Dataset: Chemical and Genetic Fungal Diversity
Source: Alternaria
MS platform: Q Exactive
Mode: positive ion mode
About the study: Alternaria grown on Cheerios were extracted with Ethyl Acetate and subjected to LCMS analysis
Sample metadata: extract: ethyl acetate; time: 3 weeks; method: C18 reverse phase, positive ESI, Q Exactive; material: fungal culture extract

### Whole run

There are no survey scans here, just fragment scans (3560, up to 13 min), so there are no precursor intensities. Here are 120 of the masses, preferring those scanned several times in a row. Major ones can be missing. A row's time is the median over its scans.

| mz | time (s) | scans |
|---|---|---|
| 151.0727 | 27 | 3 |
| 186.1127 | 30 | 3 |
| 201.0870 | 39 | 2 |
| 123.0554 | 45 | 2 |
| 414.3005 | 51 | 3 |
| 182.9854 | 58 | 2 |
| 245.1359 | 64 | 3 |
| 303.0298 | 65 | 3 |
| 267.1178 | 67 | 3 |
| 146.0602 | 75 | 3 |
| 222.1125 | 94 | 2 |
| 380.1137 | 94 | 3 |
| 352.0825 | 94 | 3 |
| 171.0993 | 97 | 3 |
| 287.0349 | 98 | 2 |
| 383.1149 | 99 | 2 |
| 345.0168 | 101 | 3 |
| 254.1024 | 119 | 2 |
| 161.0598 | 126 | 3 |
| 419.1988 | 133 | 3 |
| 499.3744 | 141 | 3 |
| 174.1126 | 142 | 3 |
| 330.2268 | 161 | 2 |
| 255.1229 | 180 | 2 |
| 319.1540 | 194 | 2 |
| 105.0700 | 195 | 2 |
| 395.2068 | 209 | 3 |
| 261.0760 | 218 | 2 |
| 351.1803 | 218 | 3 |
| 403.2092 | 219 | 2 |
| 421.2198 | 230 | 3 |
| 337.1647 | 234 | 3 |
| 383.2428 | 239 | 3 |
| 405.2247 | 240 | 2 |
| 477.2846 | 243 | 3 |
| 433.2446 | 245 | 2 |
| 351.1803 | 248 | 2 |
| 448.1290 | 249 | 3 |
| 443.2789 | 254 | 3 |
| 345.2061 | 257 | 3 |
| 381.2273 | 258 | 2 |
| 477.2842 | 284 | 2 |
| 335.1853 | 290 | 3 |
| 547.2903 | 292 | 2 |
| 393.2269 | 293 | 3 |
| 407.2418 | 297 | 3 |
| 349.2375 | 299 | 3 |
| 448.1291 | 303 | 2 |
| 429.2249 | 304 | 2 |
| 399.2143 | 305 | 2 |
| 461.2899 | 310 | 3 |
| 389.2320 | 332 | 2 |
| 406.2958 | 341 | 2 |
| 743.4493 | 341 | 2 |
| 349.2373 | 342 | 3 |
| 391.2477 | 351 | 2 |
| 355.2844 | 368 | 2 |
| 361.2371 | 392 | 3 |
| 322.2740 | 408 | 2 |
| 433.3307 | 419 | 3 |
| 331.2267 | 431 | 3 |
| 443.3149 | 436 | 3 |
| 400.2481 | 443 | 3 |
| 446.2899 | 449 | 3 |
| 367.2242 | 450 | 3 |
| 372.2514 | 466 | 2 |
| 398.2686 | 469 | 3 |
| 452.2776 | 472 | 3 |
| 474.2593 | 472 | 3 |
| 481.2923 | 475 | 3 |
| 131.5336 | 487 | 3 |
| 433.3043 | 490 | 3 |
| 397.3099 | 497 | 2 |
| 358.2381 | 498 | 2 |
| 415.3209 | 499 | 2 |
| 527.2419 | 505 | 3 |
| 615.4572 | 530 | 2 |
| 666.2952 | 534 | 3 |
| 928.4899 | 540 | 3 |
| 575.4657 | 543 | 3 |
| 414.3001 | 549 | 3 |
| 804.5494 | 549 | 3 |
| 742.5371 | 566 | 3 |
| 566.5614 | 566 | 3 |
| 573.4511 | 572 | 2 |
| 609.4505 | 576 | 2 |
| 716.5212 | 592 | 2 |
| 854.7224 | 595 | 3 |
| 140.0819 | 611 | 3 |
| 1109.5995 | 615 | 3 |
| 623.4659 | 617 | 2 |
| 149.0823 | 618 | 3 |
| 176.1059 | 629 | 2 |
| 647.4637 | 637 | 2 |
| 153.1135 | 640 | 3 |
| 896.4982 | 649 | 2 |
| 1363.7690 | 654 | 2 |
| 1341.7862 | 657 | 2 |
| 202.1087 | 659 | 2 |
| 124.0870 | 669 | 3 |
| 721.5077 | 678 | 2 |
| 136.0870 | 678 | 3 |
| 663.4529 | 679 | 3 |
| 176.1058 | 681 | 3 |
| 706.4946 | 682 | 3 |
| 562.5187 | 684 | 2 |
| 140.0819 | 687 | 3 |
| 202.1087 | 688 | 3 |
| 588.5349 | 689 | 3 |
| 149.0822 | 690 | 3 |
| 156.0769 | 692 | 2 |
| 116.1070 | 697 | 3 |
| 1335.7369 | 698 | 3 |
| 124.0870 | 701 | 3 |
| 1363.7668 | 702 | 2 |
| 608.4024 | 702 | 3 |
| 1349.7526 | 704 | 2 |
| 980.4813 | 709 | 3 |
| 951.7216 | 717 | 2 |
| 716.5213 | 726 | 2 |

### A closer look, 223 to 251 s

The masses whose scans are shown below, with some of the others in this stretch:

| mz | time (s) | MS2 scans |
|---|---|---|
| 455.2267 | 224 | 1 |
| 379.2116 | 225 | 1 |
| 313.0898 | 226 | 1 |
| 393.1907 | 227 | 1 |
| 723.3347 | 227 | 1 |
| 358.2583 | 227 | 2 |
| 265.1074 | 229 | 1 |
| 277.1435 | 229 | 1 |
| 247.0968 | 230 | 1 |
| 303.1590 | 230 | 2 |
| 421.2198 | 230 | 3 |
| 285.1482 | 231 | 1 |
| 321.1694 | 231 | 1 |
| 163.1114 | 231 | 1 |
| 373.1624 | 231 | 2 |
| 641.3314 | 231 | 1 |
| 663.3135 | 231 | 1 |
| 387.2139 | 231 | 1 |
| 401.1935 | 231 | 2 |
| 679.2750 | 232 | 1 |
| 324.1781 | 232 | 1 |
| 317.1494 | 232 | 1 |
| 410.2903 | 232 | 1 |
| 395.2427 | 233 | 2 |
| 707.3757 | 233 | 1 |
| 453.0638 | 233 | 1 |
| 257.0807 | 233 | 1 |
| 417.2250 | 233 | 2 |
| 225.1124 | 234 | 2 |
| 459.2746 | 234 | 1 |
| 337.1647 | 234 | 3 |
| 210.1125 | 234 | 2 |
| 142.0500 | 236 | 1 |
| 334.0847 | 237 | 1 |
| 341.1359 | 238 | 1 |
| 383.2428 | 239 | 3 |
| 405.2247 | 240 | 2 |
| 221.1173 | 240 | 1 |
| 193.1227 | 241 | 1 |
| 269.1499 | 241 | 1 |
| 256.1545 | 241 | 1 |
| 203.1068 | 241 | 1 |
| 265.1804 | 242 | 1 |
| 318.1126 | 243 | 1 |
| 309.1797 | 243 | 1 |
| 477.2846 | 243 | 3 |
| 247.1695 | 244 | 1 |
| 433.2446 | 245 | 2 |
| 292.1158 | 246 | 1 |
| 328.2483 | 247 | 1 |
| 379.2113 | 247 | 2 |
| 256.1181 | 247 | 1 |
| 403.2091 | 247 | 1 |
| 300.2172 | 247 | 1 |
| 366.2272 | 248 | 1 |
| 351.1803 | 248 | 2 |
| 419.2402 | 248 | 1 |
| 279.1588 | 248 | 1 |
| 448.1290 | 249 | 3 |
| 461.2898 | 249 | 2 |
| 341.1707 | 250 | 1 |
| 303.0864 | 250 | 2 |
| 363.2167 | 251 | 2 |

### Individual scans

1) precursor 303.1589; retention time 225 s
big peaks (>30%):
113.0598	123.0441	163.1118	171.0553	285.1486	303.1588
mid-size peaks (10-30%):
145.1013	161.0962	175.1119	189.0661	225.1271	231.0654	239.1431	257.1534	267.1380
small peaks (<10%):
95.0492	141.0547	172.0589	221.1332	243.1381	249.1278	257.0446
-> The ion is C18H23O4+. This ion alone may not settle the call.
Fragment ions: 95.0492 C6H7O+; 113.0598 C6H9O2+ (C12H14O2 lost); 123.0441 C7H7O2+ (C11H16O2 lost); 141.0547 C7H9O3+ (C11H14O lost); 145.1013 C11H13+ (C7H10O4 lost); 161.0962 C11H13O+ (C7H10O3 lost); 163.1118 C11H15O+ (C7H8O3 lost); 175.1119 C12H15O+ (C6H8O3 lost); 221.1332 C17H17+; 225.1271 C16H17O+ (C2H6O3 lost); 231.0654 C13H11O4+ (C5H12 lost); 239.1431 C17H19O+ (CH2O2 + H2O lost); 243.1381 C16H19O2+ (C2H4O2 lost); 249.1278 C18H17O+ (3 H2O lost); 257.1534 C17H21O2+ (CH2O2 lost); 267.1380 C18H19O2+ (2 H2O lost); 285.1486 C18H21O3+ (H2O lost); 303.1588 C18H23O4+ precursor

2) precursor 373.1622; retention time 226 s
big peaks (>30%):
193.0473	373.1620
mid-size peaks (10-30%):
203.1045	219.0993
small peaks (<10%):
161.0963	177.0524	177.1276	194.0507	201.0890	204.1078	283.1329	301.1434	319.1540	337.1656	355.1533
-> C19H26NaO6+; most likely C19H26O6 as [M+Na]+. No structure assigned.
Fragment ions: 177.0524 C8H10NaO3+ (C11H16O3 lost); 193.0473 C8H10NaO4+ (C11H16O2 lost); 203.1045 C11H16NaO2+ (C8H10O4 lost); 219.0993 C11H16NaO3+ (C8H10O3 lost); 319.1540 C18H23O5+ (CH3NaO lost); 373.1620 C19H26NaO6+ precursor

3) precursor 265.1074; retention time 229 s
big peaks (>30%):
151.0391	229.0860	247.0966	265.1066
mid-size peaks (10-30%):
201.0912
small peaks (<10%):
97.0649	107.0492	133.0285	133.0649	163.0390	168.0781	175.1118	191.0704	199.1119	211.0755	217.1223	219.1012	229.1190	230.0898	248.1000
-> C14H17O5+; most likely C14H16O5 as [M+H]+. No structure assigned.
Structure candidates for C14H16O5 [M+H]+, most likely first: CC(=CCc1cc(C(=O)O)ccc1O)CCC(=O)O (in silico), p=0.11; other, p=0.89
Fragment ions: 97.0649 C6H9O+ (C8H8O4 lost); 151.0391 C8H7O3+ (C6H10O2 lost); 175.1118 C12H15O+ (C2H2O4 lost); 201.0912 C13H13O2+ (CH2O2 + H2O lost); 211.0755 C14H11O2+ (3 H2O lost); 219.1012 C13H15O3+ (CH2O2 lost); 229.0860 C14H13O3+ (2 H2O lost); 247.0966 C14H15O4+ (H2O lost); 265.1066 C14H17O5+ precursor

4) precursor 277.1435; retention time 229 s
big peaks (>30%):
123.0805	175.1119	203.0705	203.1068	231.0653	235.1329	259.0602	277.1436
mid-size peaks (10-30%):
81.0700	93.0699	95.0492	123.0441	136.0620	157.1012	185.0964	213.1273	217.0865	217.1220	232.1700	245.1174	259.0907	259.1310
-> The ion is C16H21O4+.
Fragment ions: 81.0700 C6H9+ (C10H12O4 lost); 93.0699 C7H9+ (C9H12O4 lost); 95.0492 C6H7O+ (C10H14O3 lost); 123.0441 C7H7O2+ (C9H14O2 lost); 123.0805 C8H11O+ (C8H10O3 lost); 157.1012 C12H13+ (C4H8O4 lost); 175.1119 C12H15O+ (C4H6O3 lost); 185.0964 C13H13O+ (C3H8O3 lost); 203.0705 C12H11O3+ (C4H10O lost); 203.1068 C13H15O2+ (C3H6O2 lost); 213.1273 C15H17O+ (CH2O2 + H2O lost); 217.0865 C13H13O3+ (C3H8O lost); 217.1220 C14H17O2+ (C2H4O2 lost); 235.1329 C14H19O3+ (C2H2O lost); 245.1174 C15H17O3+ (CH4O lost); 277.1436 C16H21O4+ precursor

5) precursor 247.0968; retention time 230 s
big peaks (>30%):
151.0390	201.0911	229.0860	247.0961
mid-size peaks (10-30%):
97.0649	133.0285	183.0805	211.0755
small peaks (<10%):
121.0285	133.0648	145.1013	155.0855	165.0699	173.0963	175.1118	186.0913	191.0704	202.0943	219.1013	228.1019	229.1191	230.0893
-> Appears at about the same time as scan 3, and the two masses fit one molecule, C14H16O5, as [M+H]+ there and [M+H-H2O]+ here. So this ion is probably C14H15O4+.
Fragment ions: 97.0649 C6H9O+ (C8H6O3 lost); 121.0285 C7H5O2+ (C7H10O2 lost); 133.0285 C8H5O2+ (C6H10O2 lost); 133.0648 C9H9O+ (C5H6O3 lost); 145.1013 C11H13+ (C3H2O4 lost); 151.0390 C8H7O3+ (C6H8O lost); 155.0855 C12H11+ (C2H4O4 lost); 165.0699 C13H9+; 173.0963 C12H13O+ (C2H2O3 lost); 175.1118 C12H15O+ (C2O3 lost); 183.0805 C13H11O+ (CH2O2 + H2O lost); 191.0704 C11H11O3+ (C3H4O lost); 201.0911 C13H13O2+ (CH2O2 lost); 211.0755 C14H11O2+ (2 H2O lost); 219.1013 C13H15O3+ (CO lost); 229.0860 C14H13O3+ (H2O lost); 247.0961 C14H15O4+ precursor

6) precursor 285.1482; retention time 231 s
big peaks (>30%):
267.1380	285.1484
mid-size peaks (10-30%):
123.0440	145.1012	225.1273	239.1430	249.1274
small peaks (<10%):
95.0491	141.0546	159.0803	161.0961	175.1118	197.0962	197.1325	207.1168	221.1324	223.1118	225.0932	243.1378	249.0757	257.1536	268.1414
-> The ion is C18H21O3+.
Fragment ions: 95.0491 C6H7O+ (C12H14O2 lost); 123.0440 C7H7O2+ (C11H14O lost); 141.0546 C7H9O3+ (C11H12 lost); 145.1012 C11H13+ (C7H8O3 lost); 159.0803 C11H11O+ (C7H10O2 lost); 161.0961 C11H13O+ (C7H8O2 lost); 175.1118 C12H15O+ (C6H6O2 lost); 197.0962 C14H13O+ (C4H8O2 lost); 197.1325 C15H17+ (C3H4O3 lost); 207.1168 C16H15+ (C2H6O3 lost); 221.1324 C17H17+ (CH2O2 + H2O lost); 223.1118 C16H15O+ (C2H6O2 lost); 225.1273 C16H17O+ (C2H4O2 lost); 239.1430 C17H19O+ (CH2O2 lost); 243.1378 C16H19O2+ (C2H2O lost); 249.1274 C18H17O+ (2 H2O lost); 257.1536 C17H21O2+ (CO lost); 267.1380 C18H19O2+ (H2O lost); 285.1484 C18H21O3+ precursor

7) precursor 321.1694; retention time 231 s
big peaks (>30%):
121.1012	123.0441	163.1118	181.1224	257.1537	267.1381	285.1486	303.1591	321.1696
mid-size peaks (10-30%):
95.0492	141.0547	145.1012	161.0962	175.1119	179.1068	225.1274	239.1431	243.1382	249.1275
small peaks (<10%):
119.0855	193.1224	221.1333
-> The ion is C18H25O5+.
Fragment ions: 95.0492 C6H7O+; 119.0855 C9H11+; 123.0441 C7H7O2+ (C11H18O3 lost); 141.0547 C7H9O3+ (C11H16O2 lost); 145.1012 C11H13+ (C7H12O5 lost); 161.0962 C11H13O+ (C7H12O4 lost); 163.1118 C11H15O+ (C7H10O4 lost); 175.1119 C12H15O+ (C6H10O4 lost); 179.1068 C11H15O2+ (C7H10O3 lost); 181.1224 C11H17O2+ (C7H8O3 lost); 193.1224 C12H17O2+ (C6H8O3 lost); 221.1333 C17H17+; 225.1274 C16H17O+; 239.1431 C17H19O+; 243.1382 C16H19O2+ (C2H6O3 lost); 249.1275 C18H17O+; 257.1537 C17H21O2+ (CH2O2 + H2O lost); 267.1381 C18H19O2+ (3 H2O lost); 285.1486 C18H21O3+ (2 H2O lost); 303.1591 C18H23O4+ (H2O lost); 321.1696 C18H25O5+ precursor

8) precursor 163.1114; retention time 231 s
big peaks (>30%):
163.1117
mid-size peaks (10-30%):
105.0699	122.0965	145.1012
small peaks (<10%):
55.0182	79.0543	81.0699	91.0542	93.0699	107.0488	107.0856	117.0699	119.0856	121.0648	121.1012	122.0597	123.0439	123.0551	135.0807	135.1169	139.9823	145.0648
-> The ion is C11H15O+.
Fragment ions: 55.0182 C3H3O+ (C8H12 lost); 79.0543 C6H7+ (C5H8O lost); 81.0699 C6H9+ (C5H6O lost); 91.0542 C7H7+ (C4H8O lost); 93.0699 C7H9+ (C4H6O lost); 105.0699 C8H9+ (C3H6O lost); 107.0488 C7H7O+ (C4H8 lost); 107.0856 C8H11+ (C3H4O lost); 117.0699 C9H9+ (C2H6O lost); 119.0856 C9H11+ (C2H4O lost); 121.0648 C8H9O+ (C3H6 lost); 135.0807 C9H11O+ (C2H4 lost); 135.1169 C10H15+ (CO lost); 145.1012 C11H13+ (H2O lost); 163.1117 C11H15O+ precursor

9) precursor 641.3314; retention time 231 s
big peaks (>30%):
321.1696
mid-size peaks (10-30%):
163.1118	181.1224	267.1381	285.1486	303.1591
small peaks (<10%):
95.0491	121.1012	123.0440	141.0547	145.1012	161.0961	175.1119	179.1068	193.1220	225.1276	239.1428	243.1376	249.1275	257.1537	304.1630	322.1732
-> The ion is C36H49O10+.
Fragment ions: 123.0440 C7H7O2+; 145.1012 C11H13+; 161.0961 C11H13O+; 163.1118 C11H15O+; 181.1224 C11H17O2+; 257.1537 C17H21O2+; 267.1381 C18H19O2+; 285.1486 C18H21O3+; 303.1591 C18H23O4+; 321.1696 C18H25O5+

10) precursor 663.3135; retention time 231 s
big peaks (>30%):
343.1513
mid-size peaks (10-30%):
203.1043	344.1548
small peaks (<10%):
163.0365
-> The ion is C36H48NaO10+.
Fragment ions: 163.0365 C7H8NaO3+; 203.1043 C11H16NaO2+; 343.1513 C18H24NaO5+

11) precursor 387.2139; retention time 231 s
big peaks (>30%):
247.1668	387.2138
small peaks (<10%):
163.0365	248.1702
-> C21H32NaO5+; most likely C21H32O5 as [M+Na]+. No structure assigned.
Structure candidates for C21H32O5 [M+Na]+, most likely first: Talarolutin B, CC1CC(=O)C2=C(O1)OC1(C)CCC3C(C)(C)C(O)CC(O)C3(C)C1C2, p=0.22; Tricycloalternarene 6a, CC(CCC(O)C(C)(C)O)C1=CCC2(C)OC3=C(CC12)C(=O)CCC3O, p=0.11; Tricycloalternarene E, CC(CO)CCCC(C)C1=CCC2(C)OC3=C(CC12O)C(=O)C(O)CC3, p=0.11; Tricycloalternarene 6b, CC(CCC(O)C(C)(C)O)C1=CCC2(C)OC3=C(CC12)C(=O)C(O)CC3, p=0.08; other, p=0.48
Fragment ions: 247.1668 C14H24NaO2+ (C7H8O3 lost); 387.2138 C21H32NaO5+ precursor

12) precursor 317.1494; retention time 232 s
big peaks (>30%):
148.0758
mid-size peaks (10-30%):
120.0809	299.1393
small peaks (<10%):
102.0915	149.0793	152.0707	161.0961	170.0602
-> Tentative composition C17H21N2O4+.
Fragment ions: 120.0809 C8H10N+ (C9H11NO4 lost); 148.0758 C9H10NO+ (C8H11NO3 lost); 161.0961 C11H13O+ (C6H8N2O3 lost); 170.0602 C11H8NO+ (C6H13NO3 lost); 299.1393 C17H19N2O3+ (H2O lost)

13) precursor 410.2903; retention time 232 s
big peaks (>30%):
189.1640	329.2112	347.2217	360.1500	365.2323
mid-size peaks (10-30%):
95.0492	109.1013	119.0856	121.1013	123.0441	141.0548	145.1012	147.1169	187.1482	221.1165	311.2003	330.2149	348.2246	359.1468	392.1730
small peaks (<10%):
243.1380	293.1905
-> C23H40NO5+; most likely C23H36O5 as [M+NH4]+. No structure assigned.
Fragment ions: 95.0492 C6H7O+; 109.1013 C8H13+; 119.0856 C9H11+; 123.0441 C7H7O2+; 141.0548 C7H9O3+; 145.1012 C11H13+; 147.1169 C11H15+; 187.1482 C14H19+; 189.1640 C14H21+; 221.1165 C13H17O3+ (C10H23NO2 lost); 293.1905 C21H25O+; 311.2003 C21H27O2+; 329.2112 C21H29O3+; 347.2217 C21H31O4+; 365.2323 C21H33O5+ (C2H7N lost)

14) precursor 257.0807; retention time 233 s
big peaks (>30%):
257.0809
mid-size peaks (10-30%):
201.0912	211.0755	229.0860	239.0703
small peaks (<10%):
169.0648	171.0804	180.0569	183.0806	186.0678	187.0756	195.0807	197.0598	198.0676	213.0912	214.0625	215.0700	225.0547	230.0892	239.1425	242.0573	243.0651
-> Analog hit: Altenuene | COc1cc(O)c2c(c1)C1=CC(O)C(O)CC1(C)OC2=O | [M+H-H2O]+ | delta -18.0106 | -H2O. Ion formula C15H13O4+. Treat the relationship as a lead only.
Fragment ions: 169.0648 C12H9O+ (C3H4O3 lost); 171.0804 C12H11O+ (C3H2O3 lost); 183.0806 C13H11O+ (C2H2O3 lost); 187.0756 C12H11O2+ (C3H2O2 lost); 195.0807 C14H11O+ (CH2O3 lost); 197.0598 C13H9O2+ (C2H4O2 lost); 198.0676 C13H10O2+•; 201.0912 C13H13O2+ (C2O2 lost); 211.0755 C14H11O2+ (CH2O2 lost); 213.0912 C14H13O2+ (CO2 lost); 214.0625 C13H10O3+•; 215.0700 C13H11O3+ (C2H2O lost); 225.0547 C14H9O3+ (CH4O lost); 229.0860 C14H13O3+ (CO lost); 239.0703 C15H11O3+ (H2O lost); 242.0573 C14H10O4+•; 257.0809 C15H13O4+ precursor

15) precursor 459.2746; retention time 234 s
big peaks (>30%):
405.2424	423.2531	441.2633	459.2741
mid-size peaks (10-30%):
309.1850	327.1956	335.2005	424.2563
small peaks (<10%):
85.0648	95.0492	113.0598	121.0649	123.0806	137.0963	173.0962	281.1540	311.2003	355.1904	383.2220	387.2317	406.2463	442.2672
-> The ion is C27H39O6+.
Fragment ions: 85.0648 C5H9O+; 95.0492 C6H7O+; 113.0598 C6H9O2+; 121.0649 C8H9O+; 123.0806 C8H11O+; 137.0963 C9H13O+; 173.0962 C12H13O+; 281.1540 C19H21O2+ (C8H18O4 lost); 309.1850 C21H25O2+ (C6H14O4 lost); 311.2003 C21H27O2+ (C6H12O4 lost); 327.1956 C21H27O3+ (C6H12O3 lost); 355.1904 C22H27O4+ (C5H12O2 lost); 383.2220 C24H31O4+ (C3H8O2 lost); 387.2317 C27H31O2+; 405.2424 C27H33O3+ (3 H2O lost); 423.2531 C27H35O4+ (2 H2O lost); 441.2633 C27H37O5+ (H2O lost); 459.2741 C27H39O6+ precursor

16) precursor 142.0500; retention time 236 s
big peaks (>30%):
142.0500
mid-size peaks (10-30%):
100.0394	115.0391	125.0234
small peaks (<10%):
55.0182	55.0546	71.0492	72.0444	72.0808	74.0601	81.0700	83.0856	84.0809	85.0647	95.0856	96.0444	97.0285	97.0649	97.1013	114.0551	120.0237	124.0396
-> The ion is C6H8NO3+.
Fragment ions: 55.0182 C3H3O+ (C3H5NO2 lost); 55.0546 C4H7+ (C2HNO3 lost); 71.0492 C4H7O+ (C2HNO2 lost); 72.0444 C3H6NO+ (C3H2O2 lost); 96.0444 C5H6NO+ (CH2O2 lost); 97.0285 C5H5O2+ (CH3NO lost); 100.0394 C4H6NO2+ (C2H2O lost); 114.0551 C5H8NO2+ (CO lost); 115.0391 C5H7O3+ (HCN lost); 124.0396 C6H6NO2+ (H2O lost); 125.0234 C6H5O3+ (NH3 lost); 142.0500 C6H8NO3+ precursor

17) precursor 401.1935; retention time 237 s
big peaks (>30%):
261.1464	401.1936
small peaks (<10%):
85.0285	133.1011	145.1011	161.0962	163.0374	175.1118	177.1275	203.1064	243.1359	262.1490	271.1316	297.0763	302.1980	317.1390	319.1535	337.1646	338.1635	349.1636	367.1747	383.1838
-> C21H30NaO6+; most likely C21H30O6 as [M+Na]+. No structure assigned.
Fragment ions: 85.0285 C4H5O2+; 161.0962 C11H13O+; 163.0374 C7H8NaO3+; 177.1275 C12H17O+; 243.1359 C14H20NaO2+ (C7H10O4 lost); 261.1464 C14H22NaO3+ (C7H8O3 lost); 319.1535 C18H23O5+ (C3H7NaO lost); 337.1646 C18H25O6+ (C3H5Na lost); 349.1636 C19H25O6+ (C2H5Na lost); 383.1838 C21H28NaO5+ (H2O lost); 401.1936 C21H30NaO6+ precursor

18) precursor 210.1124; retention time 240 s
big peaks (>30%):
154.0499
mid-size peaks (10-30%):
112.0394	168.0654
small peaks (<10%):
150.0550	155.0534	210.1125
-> C11H16NO3+; most likely C11H15NO3 as [M+H]+. No structure assigned.
Fragment ions: 112.0394 C5H6NO2+ (C6H10O lost); 150.0550 C8H8NO2+ (C3H8O lost); 154.0499 C7H8NO3+ (C4H8 lost); 168.0654 C8H10NO3+ (C3H6 lost); 210.1125 C11H16NO3+ precursor

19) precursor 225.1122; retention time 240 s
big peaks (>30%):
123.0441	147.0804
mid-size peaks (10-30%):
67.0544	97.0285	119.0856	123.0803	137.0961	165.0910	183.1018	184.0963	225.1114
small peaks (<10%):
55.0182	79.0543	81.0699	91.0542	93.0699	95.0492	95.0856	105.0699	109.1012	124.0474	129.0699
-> The ion is C12H17O4+.
Fragment ions: 67.0544 C5H7+ (C7H10O4 lost); 81.0699 C6H9+ (C6H8O4 lost); 93.0699 C7H9+ (C5H8O4 lost); 95.0492 C6H7O+ (C6H10O3 lost); 95.0856 C7H11+ (C5H6O4 lost); 97.0285 C5H5O2+ (C7H12O2 lost); 109.1012 C8H13+ (C4H4O4 lost); 119.0856 C9H11+ (C3H6O4 lost); 123.0441 C7H7O2+ (C5H10O2 lost); 123.0803 C8H11O+ (C4H6O3 lost); 137.0961 C9H13O+ (C3H4O3 lost); 147.0804 C10H11O+ (C2H6O3 lost); 165.0910 C10H13O2+ (C2H4O2 lost); 183.1018 C10H15O3+ (C2H2O lost); 225.1114 C12H17O4+ precursor

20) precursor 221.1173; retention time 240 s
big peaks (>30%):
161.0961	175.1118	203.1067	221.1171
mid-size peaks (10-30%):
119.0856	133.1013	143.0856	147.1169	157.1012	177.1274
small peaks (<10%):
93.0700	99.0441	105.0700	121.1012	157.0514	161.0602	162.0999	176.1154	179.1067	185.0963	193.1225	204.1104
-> The ion is C13H17O3+.
Fragment ions: 93.0700 C7H9+ (C6H8O3 lost); 99.0441 C5H7O2+ (C8H10O lost); 105.0700 C8H9+ (C5H8O3 lost); 119.0856 C9H11+ (C4H6O3 lost); 133.1013 C10H13+ (C3H4O3 lost); 143.0856 C11H11+ (C2H6O3 lost); 147.1169 C11H15+ (C2H2O3 lost); 157.1012 C12H13+ (CH2O2 + H2O lost); 161.0961 C11H13O+ (C2H4O2 lost); 175.1118 C12H15O+ (CH2O2 lost); 177.1274 C12H17O+ (CO2 lost); 179.1067 C11H15O2+ (C2H2O lost); 185.0963 C13H13O+ (2 H2O lost); 193.1225 C12H17O2+ (CO lost); 203.1067 C13H15O2+ (H2O lost); 221.1171 C13H17O3+ precursor

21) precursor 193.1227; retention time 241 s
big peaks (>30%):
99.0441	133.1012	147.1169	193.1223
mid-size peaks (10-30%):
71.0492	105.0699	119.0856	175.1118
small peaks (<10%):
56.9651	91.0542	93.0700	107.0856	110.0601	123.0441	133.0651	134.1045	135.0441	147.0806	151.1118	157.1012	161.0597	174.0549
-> The ion is C12H17O2+.
Fragment ions: 71.0492 C4H7O+ (C8H10O lost); 91.0542 C7H7+ (C5H10O2 lost); 93.0700 C7H9+ (C5H8O2 lost); 99.0441 C5H7O2+ (C7H10 lost); 105.0699 C8H9+ (C4H8O2 lost); 107.0856 C8H11+ (C4H6O2 lost); 119.0856 C9H11+ (C3H6O2 lost); 133.0651 C9H9O+ (C3H8O lost); 133.1012 C10H13+ (C2H4O2 lost); 147.1169 C11H15+ (CH2O2 lost); 157.1012 C12H13+ (2 H2O lost); 175.1118 C12H15O+ (H2O lost); 193.1223 C12H17O2+ precursor

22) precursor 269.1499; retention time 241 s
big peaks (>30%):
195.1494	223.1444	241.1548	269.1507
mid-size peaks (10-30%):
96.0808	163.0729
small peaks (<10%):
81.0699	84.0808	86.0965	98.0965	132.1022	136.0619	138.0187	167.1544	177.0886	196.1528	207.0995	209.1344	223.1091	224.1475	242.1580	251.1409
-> C13H21N2O4+; most likely C13H20N2O4 as [M+H]+. No structure assigned.
Structure candidates for C13H20N2O4 [M+H]+, most likely first: Gramipiperazine B, CCC(C)C1NC(=O)C2CCCC(C(=O)O)N2C1=O, p=0.25; CC(C)CC1NC(=O)C2CCCC(C(=O)O)N2C1=O (in silico), p=0.03; other, p=0.72
Fragment ions: 84.0808 C5H10N+ (C8H11NO4 lost); 86.0965 C5H12N+ (C8H9NO4 lost); 96.0808 C6H10N+ (C7H11NO4 lost); 138.0187 C6H4NO3+ (C7H17NO lost); 167.1544 C10H19N2+ (C3H2O4 lost); 195.1494 C11H19N2O+ (C2H2O3 lost); 223.1444 C12H19N2O2+ (CH2O2 lost); 241.1548 C12H21N2O3+ (CO lost); 269.1507 C13H21N2O4+ precursor

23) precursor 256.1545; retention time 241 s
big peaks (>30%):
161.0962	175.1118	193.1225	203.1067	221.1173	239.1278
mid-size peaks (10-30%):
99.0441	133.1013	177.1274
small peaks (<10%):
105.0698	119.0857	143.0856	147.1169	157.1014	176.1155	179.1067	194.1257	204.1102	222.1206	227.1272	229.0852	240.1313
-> Level 3: related to the [M+NH4]+ ion of Ambrosic acid, C=C(C(=O)O)C1CC2(C)C(=O)CCC23OC1CC3C, with -C2H2 (-26.0157 Da). Formula C13H18O4, [M+NH4]+. The link is tentative.
Fragment ions: 99.0441 C5H7O2+ (C8H15NO2 lost); 105.0698 C8H9+ (C5H13NO4 lost); 119.0857 C9H11+ (C4H11NO4 lost); 133.1013 C10H13+ (C3H9NO4 lost); 143.0856 C11H11+; 147.1169 C11H15+ (C2H7NO4 lost); 157.1014 C12H13+; 161.0962 C11H13O+; 175.1118 C12H15O+; 177.1274 C12H17O+ (CH5NO3 lost); 193.1225 C12H17O2+ (CH5NO2 lost); 203.1067 C13H15O2+ (2 H2O + NH3 lost); 221.1173 C13H17O3+ (H2O + NH3 lost); 239.1278 C13H19O4+ (NH3 lost)

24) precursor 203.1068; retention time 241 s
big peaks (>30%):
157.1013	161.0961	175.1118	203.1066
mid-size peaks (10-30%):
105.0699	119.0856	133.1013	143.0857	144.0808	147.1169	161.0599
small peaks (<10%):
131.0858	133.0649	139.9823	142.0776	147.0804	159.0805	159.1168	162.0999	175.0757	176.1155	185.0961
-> Elutes with scan 23, and together they fit one molecule, C13H18O4, as [M+NH4]+ there and [M+H-2H2O]+ here. That would make the ion C13H15O2+.
Fragment ions: 105.0699 C8H9+ (C5H6O2 lost); 119.0856 C9H11+ (C4H4O2 lost); 133.0649 C9H9O+ (C4H6O lost); 133.1013 C10H13+ (C3H2O2 lost); 143.0857 C11H11+ (C2H4O2 lost); 147.0804 C10H11O+ (C3H4O lost); 147.1169 C11H15+ (C2O2 lost); 157.1013 C12H13+ (CH2O2 lost); 159.0805 C11H11O+ (C2H4O lost); 161.0599 C10H9O2+ (C3H6 lost); 161.0961 C11H13O+ (C2H2O lost); 175.1118 C12H15O+ (CO lost); 185.0961 C13H13O+ (H2O lost); 203.1066 C13H15O2+ precursor

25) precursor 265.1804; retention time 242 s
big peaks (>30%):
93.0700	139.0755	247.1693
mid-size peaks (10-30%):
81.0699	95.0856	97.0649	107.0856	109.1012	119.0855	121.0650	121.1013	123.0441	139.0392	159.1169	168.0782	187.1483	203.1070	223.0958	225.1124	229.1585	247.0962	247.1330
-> The ion is C16H25O3+.
Fragment ions: 81.0699 C6H9+ (C10H16O3 lost); 93.0700 C7H9+ (C9H16O3 lost); 95.0856 C7H11+ (C9H14O3 lost); 97.0649 C6H9O+ (C10H16O2 lost); 107.0856 C8H11+ (C8H14O3 lost); 109.1012 C8H13+ (C8H12O3 lost); 119.0855 C9H11+ (C7H14O3 lost); 121.0650 C8H9O+ (C8H16O2 lost); 123.0441 C7H7O2+ (C9H18O lost); 139.0392 C7H7O3+ (C9H18 lost); 139.0755 C8H11O2+ (C8H14O lost); 159.1169 C12H15+ (C4H10O3 lost); 168.0782 C9H12O3+•; 187.1483 C14H19+ (C2H6O3 lost); 203.1070 C13H15O2+; 229.1585 C16H21O+ (2 H2O lost); 247.1693 C16H23O2+ (H2O lost)

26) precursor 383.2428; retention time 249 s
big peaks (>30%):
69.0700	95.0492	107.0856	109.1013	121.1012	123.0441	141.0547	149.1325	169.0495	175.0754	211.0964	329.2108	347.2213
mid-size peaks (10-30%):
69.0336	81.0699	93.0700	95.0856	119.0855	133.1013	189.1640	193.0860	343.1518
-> The ion is C21H35O6+.
Fragment ions: 69.0336 C4H5O+; 69.0700 C5H9+; 81.0699 C6H9+; 93.0700 C7H9+; 95.0492 C6H7O+; 95.0856 C7H11+; 107.0856 C8H11+; 109.1013 C8H13+; 119.0855 C9H11+; 123.0441 C7H7O2+; 133.1013 C10H13+; 141.0547 C7H9O3+; 149.1325 C11H17+; 169.0495 C8H9O4+; 175.0754 C11H11O2+; 189.1640 C14H21+ (C7H14O6 lost); 193.0860 C11H13O3+ (C10H22O3 lost); 211.0964 C11H15O4+ (C10H20O2 lost); 329.2108 C21H29O3+ (3 H2O lost); 347.2213 C21H31O4+ (2 H2O lost)

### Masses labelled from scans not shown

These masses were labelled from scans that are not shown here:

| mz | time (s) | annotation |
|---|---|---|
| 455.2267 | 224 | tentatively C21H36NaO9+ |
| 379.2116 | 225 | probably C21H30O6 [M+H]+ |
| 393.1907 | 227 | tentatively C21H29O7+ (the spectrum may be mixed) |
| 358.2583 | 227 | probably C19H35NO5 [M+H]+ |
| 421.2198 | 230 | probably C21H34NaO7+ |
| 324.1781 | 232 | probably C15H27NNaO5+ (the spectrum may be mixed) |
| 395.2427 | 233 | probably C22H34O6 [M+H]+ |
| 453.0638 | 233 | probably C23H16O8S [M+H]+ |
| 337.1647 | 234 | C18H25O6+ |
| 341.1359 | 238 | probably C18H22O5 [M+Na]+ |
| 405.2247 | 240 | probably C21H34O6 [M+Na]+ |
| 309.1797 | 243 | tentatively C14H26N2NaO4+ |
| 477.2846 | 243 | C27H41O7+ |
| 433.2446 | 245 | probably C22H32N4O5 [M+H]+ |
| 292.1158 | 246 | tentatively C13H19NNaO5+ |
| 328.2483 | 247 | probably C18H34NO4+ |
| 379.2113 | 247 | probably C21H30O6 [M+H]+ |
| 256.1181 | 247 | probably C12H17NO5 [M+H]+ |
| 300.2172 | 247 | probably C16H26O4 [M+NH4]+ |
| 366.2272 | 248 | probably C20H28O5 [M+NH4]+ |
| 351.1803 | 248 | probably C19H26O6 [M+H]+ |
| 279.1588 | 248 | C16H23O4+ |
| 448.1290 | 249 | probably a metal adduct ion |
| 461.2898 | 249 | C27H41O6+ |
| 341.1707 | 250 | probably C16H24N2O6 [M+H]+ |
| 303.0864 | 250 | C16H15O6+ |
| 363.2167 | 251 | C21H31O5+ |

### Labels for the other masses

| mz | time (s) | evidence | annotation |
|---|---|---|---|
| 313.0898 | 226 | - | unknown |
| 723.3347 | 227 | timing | probably [2M+Na]+ of the molecule that gives 373.1624 (C19H26O6) |
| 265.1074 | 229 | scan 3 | probably C14H16O5 [M+H]+ |
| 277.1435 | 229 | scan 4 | C16H21O4+ |
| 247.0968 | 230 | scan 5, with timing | probably [M+H-H2O]+ of the molecule that gives 265.1074 (C14H16O5) |
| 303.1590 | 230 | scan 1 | probably C18H23O4+ |
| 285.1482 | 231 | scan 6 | C18H21O3+ |
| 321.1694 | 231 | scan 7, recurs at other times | C18H25O5+ (perhaps background, or a peak's tail) |
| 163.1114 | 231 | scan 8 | C11H15O+ |
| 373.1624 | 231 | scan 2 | probably C19H26O6 [M+Na]+ |
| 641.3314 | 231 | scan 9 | C36H49O10+ |
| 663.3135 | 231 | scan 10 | C36H48NaO10+ |
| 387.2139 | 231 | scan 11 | probably C21H32O5 [M+Na]+ |
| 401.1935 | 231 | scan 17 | probably C21H30O6 [M+Na]+ |
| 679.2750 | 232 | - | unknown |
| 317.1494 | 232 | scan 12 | tentatively C17H21N2O4+ |
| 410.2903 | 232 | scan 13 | probably C23H36O5 [M+NH4]+ |
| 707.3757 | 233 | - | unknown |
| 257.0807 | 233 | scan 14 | C15H13O4+ |
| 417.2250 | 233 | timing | probably [M+Na]+ of the molecule that gives 395.2427 (C22H34O6) |
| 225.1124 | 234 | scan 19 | C12H17O4+ |
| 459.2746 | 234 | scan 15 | C27H39O6+ |
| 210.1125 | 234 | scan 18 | probably C11H15NO3 [M+H]+ |
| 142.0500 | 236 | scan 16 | C6H8NO3+ |
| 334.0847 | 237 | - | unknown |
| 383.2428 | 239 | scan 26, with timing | probably [M+H]+ of the molecule that gives 405.2247 (C21H34O6) |
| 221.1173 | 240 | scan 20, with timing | probably [M+H-H2O]+ of the molecule that gives 256.1545 (C13H18O4) |
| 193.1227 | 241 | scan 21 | C12H17O2+ |
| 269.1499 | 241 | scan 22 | probably C13H20N2O4 [M+H]+ |
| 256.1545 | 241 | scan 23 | probably C13H18O4 [M+NH4]+ |
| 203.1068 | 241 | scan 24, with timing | probably [M+H-2H2O]+ of the molecule that gives 256.1545 (C13H18O4) |
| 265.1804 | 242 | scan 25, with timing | probably [M+H-H2O]+ of the molecule that gives 300.2172 (C16H26O4) |
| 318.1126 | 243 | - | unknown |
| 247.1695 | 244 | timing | probably [M+H-2H2O]+ of the molecule that gives 300.2172 (C16H26O4) |
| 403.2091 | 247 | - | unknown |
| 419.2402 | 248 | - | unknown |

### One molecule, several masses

- At 229 s, 2 masses probably come from one molecule, C14H16O5: 265.1074 [M+H]+ and 247.0968 [M+H-H2O]+.
- At 231 s, 2 masses probably come from one molecule, C19H26O6: 373.1624 [M+Na]+ and 723.3347 [2M+Na]+.
- At 233 s, 2 masses probably come from one molecule, C22H34O6: 395.2427 [M+H]+ and 417.2250 [M+Na]+.
- At 240 s, 2 masses probably come from one molecule, C21H34O6: 405.2247 [M+Na]+ and 383.2428 [M+H]+.
- At 241 s, 3 masses probably come from one molecule, C13H18O4: 256.1545 [M+NH4]+, 221.1173 [M+H-H2O]+ and 203.1068 [M+H-2H2O]+.
- At 247 s, 3 masses probably come from one molecule, C16H26O4: 300.2172 [M+NH4]+, 265.1804 [M+H-H2O]+ and 247.1695 [M+H-2H2O]+.